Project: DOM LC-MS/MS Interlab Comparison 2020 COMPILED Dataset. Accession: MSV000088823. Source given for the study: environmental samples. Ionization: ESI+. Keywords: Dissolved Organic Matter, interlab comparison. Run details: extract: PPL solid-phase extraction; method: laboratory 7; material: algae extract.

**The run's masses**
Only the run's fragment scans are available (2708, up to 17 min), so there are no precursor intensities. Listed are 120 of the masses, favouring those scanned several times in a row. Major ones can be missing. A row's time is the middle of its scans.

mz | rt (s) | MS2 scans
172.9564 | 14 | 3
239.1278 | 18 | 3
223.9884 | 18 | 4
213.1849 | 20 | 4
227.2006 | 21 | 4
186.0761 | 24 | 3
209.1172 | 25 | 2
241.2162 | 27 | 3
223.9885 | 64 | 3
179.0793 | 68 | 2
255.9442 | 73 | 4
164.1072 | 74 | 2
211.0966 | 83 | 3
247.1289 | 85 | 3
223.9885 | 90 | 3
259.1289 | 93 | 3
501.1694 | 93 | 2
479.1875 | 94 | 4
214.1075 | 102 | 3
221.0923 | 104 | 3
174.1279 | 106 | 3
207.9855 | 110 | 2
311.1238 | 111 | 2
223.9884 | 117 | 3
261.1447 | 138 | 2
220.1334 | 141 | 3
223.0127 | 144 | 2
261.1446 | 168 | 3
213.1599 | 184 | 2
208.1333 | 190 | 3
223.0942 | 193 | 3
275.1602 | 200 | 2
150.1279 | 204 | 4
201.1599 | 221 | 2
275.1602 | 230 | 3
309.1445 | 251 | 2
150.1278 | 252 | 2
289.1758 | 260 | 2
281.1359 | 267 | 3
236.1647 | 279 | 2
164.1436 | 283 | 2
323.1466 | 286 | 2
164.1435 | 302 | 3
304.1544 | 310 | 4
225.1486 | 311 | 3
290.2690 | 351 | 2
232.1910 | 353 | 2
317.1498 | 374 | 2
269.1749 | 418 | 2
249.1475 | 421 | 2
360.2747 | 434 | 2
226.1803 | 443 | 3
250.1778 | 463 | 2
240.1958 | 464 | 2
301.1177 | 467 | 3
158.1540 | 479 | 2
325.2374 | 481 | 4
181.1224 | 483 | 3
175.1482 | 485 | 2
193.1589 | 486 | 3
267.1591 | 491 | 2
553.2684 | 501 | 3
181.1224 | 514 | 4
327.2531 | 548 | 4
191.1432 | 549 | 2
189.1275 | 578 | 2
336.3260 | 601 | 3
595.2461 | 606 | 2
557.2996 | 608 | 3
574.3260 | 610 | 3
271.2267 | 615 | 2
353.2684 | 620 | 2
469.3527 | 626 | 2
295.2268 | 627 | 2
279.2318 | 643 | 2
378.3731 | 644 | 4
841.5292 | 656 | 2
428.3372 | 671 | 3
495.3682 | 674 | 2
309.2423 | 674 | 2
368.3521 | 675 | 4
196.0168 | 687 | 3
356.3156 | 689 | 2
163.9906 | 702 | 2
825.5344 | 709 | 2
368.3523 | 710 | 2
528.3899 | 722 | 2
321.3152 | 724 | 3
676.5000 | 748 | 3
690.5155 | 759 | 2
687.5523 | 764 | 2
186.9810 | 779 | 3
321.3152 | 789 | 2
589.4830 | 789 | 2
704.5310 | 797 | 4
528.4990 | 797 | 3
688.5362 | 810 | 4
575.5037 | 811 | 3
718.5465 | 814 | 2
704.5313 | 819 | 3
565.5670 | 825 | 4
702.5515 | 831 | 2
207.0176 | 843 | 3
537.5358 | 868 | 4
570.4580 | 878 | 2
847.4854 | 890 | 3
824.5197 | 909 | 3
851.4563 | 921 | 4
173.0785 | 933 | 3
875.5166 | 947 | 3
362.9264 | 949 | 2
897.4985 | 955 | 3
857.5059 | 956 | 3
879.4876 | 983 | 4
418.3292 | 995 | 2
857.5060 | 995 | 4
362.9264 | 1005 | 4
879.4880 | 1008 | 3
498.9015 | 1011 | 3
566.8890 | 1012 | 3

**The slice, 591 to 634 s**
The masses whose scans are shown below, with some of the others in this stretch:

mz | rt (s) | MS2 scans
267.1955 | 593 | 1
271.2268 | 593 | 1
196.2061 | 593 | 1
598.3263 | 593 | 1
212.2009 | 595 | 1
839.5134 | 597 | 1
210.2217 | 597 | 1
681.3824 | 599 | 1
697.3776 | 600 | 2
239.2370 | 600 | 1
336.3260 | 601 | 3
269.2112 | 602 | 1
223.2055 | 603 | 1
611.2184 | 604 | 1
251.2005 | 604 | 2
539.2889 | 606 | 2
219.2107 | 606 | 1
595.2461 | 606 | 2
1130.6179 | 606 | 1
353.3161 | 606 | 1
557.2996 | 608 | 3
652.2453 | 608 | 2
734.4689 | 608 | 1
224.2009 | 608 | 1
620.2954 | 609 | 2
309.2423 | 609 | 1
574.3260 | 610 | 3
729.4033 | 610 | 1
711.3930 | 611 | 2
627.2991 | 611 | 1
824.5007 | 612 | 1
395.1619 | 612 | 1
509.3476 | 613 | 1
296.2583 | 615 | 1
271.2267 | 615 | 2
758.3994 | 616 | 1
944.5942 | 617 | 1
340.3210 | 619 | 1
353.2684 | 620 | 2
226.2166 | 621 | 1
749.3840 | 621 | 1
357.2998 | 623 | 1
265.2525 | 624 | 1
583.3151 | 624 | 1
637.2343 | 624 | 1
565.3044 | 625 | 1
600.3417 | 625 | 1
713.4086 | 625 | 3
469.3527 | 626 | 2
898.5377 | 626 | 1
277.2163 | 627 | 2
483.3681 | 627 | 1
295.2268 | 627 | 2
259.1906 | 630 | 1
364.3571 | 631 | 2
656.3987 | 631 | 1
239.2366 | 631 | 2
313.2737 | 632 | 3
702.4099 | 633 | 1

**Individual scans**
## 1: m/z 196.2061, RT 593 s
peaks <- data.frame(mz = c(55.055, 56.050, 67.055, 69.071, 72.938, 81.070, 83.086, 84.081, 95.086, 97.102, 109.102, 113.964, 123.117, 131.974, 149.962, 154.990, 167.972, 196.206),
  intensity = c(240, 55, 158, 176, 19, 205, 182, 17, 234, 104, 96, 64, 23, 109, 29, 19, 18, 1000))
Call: The ion is C13H26N+. (p = 0.99)

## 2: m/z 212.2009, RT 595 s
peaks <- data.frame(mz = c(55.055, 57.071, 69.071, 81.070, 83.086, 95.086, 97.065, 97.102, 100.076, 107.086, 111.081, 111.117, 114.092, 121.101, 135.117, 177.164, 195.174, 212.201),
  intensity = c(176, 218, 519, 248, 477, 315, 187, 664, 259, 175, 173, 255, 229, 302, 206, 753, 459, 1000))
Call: The ion is C13H26NO+. (p = 1.00)

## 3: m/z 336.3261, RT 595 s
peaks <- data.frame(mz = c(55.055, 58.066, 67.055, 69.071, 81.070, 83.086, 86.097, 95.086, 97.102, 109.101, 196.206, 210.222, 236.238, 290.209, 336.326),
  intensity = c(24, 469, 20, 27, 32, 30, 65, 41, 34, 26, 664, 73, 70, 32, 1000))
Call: The ion is C22H42NO+. (p = 0.94)

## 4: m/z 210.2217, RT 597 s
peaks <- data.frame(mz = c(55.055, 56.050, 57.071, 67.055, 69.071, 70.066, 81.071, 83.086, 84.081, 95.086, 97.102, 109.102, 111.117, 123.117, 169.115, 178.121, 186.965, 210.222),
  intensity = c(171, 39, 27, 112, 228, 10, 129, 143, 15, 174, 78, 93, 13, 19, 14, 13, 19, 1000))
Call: Likely formula C14H27N ([M+H]+, ion C14H28N+). (p = 0.79).
Possible structures for C14H27N [M+H]+ (probability): C=CCCCCCCC=CCCCCN (in silico) 0.12; other 0.88

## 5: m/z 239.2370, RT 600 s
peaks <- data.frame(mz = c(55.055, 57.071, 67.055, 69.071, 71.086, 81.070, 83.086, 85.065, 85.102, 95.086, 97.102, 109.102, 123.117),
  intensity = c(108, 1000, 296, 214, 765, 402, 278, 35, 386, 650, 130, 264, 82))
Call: The ion is C16H31O+. (p = 1.00)

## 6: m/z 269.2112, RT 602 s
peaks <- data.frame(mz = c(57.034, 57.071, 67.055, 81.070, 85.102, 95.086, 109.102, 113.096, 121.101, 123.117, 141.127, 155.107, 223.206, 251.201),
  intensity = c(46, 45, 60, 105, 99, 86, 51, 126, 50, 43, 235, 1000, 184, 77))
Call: The ion is C16H29O3+. (p = 0.99)

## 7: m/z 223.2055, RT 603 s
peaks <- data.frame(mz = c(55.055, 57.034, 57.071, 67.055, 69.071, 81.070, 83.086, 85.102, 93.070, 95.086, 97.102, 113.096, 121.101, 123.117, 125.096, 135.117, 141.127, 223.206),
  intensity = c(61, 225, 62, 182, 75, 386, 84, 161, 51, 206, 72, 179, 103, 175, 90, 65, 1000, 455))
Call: The ion is C15H27O+. (p = 1.00)

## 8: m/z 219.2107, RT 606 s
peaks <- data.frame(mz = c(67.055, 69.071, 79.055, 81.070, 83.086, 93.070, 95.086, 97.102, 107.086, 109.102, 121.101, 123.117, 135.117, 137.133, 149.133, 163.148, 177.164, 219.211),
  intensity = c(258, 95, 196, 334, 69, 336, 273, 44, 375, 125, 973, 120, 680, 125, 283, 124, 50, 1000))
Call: The ion is C16H27+. (p = 1.00)

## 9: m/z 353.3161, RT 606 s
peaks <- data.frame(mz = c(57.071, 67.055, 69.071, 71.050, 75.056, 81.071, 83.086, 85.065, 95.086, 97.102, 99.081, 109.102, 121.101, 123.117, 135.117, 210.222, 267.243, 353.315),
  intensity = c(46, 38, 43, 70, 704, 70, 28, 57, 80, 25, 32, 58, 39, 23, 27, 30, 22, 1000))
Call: The ion is C21H41N2O2+. (p = 0.90)

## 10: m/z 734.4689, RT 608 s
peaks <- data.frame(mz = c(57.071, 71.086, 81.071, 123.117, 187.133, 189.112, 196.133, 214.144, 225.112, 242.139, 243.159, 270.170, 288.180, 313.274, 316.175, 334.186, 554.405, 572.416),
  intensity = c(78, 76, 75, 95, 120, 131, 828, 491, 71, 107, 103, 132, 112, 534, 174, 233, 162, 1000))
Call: Likely formula C37H67NO13 ([M+H]+, ion C37H68NO13+). (p = 0.92)

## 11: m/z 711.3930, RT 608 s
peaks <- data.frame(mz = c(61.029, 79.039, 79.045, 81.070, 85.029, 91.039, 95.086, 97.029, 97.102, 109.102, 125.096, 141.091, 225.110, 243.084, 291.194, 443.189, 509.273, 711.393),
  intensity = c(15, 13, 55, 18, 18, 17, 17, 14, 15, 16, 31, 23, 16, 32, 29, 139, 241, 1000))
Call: Likely formula C35H60O13 ([M+Na]+, ion C35H60NaO13+). (p = 0.93)

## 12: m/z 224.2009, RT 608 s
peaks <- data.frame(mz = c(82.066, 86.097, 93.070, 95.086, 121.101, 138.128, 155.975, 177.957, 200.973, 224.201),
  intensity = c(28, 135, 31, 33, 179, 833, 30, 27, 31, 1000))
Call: Likely formula C14H25NO ([M+H]+, ion C14H26NO+). (p = 0.86)

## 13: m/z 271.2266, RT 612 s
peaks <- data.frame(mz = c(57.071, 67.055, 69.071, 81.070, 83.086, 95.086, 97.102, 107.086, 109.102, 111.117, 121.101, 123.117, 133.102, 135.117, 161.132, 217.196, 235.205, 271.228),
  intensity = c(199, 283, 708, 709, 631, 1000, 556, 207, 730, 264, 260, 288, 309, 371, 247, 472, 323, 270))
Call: Level 3: related to FA 18:2;O, with -C2H2 (-26.0157 Da). Ion C16H31O3+, neutral C16H30O3. Probably C2H2 fewer; the site is not known. The link is tentative.

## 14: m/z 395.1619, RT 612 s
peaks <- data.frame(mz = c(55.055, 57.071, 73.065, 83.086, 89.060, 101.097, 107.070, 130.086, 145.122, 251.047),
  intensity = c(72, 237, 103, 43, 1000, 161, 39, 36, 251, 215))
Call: Likely formula C20H27O6P ([M+H]+, ion C20H28O6P+). (p = 0.94). Likely class: Organic phosphoric acids and derivatives.
Possible structures for C20H27O6P [M+H]+ (probability): CCCCOCCOCCOP(=O)(Oc1ccccc1)Oc1ccccc1 (in silico) 0.20; other 0.80

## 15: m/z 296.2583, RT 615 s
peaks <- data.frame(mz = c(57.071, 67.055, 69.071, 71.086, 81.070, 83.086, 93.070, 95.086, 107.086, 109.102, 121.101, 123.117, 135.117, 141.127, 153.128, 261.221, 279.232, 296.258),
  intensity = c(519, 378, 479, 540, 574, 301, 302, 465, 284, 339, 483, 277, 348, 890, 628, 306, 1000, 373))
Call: The ion is C18H34NO2+. (p = 1.00)

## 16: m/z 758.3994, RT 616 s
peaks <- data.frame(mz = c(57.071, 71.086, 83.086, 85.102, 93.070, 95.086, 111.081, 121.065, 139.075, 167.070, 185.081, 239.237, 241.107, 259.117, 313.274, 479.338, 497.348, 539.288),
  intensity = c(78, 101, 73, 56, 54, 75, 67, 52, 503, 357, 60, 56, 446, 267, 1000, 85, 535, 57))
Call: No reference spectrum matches. No formula scored well. Fragments with one fitting formula: 111.081 C7H11O+, 95.086 C7H11+, 93.070 C7H9+, 85.102 C6H13+, 83.086 C6H11+.

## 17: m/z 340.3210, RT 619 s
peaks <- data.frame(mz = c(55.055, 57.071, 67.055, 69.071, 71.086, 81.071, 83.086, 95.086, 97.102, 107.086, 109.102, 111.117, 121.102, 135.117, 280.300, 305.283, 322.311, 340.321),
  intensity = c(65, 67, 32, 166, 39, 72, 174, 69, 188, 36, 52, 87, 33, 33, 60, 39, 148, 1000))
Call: The ion is C21H42NO2+. (p = 1.00)

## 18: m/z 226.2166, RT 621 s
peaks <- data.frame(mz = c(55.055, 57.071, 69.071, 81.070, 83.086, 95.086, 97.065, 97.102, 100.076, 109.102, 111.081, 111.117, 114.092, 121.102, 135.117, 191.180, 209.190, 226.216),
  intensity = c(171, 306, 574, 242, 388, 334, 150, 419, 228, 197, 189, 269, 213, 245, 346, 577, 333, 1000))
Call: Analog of FA 18:1 amide; mass difference -56.0626, -C4H8. Formula C14H27NO, [M+H]+. Reads as C4H8 fewer (shorter chain).

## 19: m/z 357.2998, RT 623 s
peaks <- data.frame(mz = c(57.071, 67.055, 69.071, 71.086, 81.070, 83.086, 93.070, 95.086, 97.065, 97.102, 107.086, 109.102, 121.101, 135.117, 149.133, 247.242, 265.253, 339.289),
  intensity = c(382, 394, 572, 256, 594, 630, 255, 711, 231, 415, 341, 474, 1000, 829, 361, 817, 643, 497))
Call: The ion is C21H41O4+. (p = 1.00) Likely class: Glycerolipids.

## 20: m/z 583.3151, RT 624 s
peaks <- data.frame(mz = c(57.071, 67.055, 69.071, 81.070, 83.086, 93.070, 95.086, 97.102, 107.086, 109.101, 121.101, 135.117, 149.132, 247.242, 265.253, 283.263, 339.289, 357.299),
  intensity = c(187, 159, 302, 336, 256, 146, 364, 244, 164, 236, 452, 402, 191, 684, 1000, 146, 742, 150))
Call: A weak lead: SQMG 18:1, C27H50O11S, [M+H]+. (p = 0.56)

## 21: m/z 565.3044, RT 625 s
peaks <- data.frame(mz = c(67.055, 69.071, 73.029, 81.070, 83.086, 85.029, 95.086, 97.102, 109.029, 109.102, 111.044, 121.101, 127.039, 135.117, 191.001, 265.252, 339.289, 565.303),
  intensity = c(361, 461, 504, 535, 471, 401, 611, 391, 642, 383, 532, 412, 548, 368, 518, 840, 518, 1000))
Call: Elutes with scan 20, and the two masses fit one molecule, C27H50O11S, as [M+H]+ there and [M+H-H2O]+ here. That would make the ion C27H49O10S+.

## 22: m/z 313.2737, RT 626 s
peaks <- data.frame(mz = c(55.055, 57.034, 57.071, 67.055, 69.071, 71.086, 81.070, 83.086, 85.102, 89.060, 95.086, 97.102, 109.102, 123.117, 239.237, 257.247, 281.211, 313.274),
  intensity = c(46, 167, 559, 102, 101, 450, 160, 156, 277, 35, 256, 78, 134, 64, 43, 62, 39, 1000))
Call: [M+H-H2O]+ of MG 16:0, C19H38O4. (p = 0.92)

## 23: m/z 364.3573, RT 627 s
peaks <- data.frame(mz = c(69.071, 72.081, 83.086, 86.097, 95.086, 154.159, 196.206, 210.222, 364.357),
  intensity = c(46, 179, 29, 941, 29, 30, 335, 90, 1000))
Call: Best ion formula, uncertain: C24H46NO+. (p = 0.84)

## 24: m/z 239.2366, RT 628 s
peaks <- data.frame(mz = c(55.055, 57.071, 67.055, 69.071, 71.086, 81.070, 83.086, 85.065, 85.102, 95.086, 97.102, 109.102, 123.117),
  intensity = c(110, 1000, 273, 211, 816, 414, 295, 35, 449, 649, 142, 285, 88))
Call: The ion is C16H31O+. (p = 1.00) Likely class: Fatty Acyls.

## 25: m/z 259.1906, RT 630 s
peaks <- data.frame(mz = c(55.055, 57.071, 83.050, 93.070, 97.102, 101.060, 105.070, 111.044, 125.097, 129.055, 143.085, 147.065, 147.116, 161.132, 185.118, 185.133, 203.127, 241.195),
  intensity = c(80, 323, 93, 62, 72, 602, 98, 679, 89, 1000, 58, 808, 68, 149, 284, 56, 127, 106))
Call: Likely formula C14H26O4 ([M+H]+, ion C14H27O4+). (p = 0.96)

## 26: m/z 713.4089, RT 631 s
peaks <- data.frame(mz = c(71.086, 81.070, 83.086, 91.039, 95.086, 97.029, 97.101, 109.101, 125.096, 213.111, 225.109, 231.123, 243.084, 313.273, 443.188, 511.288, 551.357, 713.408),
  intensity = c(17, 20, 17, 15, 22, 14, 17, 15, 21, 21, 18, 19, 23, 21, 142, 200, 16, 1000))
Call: Likely formula C35H62O13 ([M+Na]+, ion C35H62NaO13+). (p = 0.80)

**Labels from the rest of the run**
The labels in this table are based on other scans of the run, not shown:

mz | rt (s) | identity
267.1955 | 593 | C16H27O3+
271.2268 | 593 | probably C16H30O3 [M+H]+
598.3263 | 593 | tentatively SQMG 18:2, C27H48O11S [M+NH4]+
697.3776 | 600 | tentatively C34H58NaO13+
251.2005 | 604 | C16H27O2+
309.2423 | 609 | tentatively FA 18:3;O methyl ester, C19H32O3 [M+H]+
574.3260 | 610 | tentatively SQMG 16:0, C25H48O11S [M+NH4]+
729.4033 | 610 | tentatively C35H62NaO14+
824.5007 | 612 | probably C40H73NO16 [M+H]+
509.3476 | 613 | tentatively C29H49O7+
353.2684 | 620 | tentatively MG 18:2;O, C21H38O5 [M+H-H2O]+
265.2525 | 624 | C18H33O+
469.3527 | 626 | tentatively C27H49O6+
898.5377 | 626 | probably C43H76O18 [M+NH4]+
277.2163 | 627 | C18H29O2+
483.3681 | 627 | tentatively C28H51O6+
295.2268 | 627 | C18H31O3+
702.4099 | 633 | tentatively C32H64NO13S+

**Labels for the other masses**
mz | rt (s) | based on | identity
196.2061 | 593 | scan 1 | C13H26N+
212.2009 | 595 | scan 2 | C13H26NO+
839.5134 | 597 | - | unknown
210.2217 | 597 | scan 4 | probably C14H27N [M+H]+
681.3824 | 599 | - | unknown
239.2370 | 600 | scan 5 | C16H31O+
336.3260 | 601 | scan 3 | C22H42NO+
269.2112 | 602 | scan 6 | C16H29O3+
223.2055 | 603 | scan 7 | C15H27O+
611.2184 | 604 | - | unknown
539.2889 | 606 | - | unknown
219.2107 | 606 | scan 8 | C16H27+
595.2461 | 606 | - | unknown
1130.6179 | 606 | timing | probably [2M+NH4]+ of the molecule that gives 574.3260 (tentatively SQMG 16:0)
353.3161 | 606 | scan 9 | C21H41N2O2+
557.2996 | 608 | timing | probably [M+H]+ of the molecule that gives 574.3260 (tentatively SQMG 16:0)
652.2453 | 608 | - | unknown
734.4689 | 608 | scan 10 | probably C37H67NO13 [M+H]+
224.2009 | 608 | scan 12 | probably C14H25NO [M+H]+
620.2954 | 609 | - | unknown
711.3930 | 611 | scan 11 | probably C35H60O13 [M+Na]+
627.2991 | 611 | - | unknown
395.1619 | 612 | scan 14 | probably C20H27O6P [M+H]+
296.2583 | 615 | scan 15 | C18H34NO2+
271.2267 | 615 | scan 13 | C16H31O3+
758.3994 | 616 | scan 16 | unknown
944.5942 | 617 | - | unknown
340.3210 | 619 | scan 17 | C21H42NO2+
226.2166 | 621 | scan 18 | probably C14H27NO [M+H]+
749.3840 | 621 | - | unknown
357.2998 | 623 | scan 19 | C21H41O4+
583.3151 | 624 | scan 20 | tentatively SQMG 18:1, C27H50O11S [M+H]+
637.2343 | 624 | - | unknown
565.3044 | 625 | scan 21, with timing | probably [M+H-H2O]+ of the molecule that gives 583.3151 (tentatively SQMG 18:1)
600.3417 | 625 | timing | probably [M+NH4]+ of the molecule that gives 583.3151 (tentatively SQMG 18:1)
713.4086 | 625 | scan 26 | probably C35H62O13 [M+Na]+
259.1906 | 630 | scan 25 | probably C14H26O4 [M+H]+
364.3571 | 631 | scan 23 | tentatively C24H46NO+
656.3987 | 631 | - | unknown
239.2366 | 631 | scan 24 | C16H31O+
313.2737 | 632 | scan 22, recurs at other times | MG 16:0, C19H38O4 [M+H-H2O]+ (perhaps background, or a peak's tail)

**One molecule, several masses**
- At 610 s, 3 masses probably come from one molecule, tentatively SQMG 16:0 (C25H48O11S): 574.3260 [M+NH4]+, 557.2996 [M+H]+ and 1130.6179 [2M+NH4]+.
- At 624 s, 3 masses probably come from one molecule, tentatively SQMG 18:1 (C27H50O11S): 583.3151 [M+H]+, 600.3417 [M+NH4]+ and 565.3044 [M+H-H2O]+.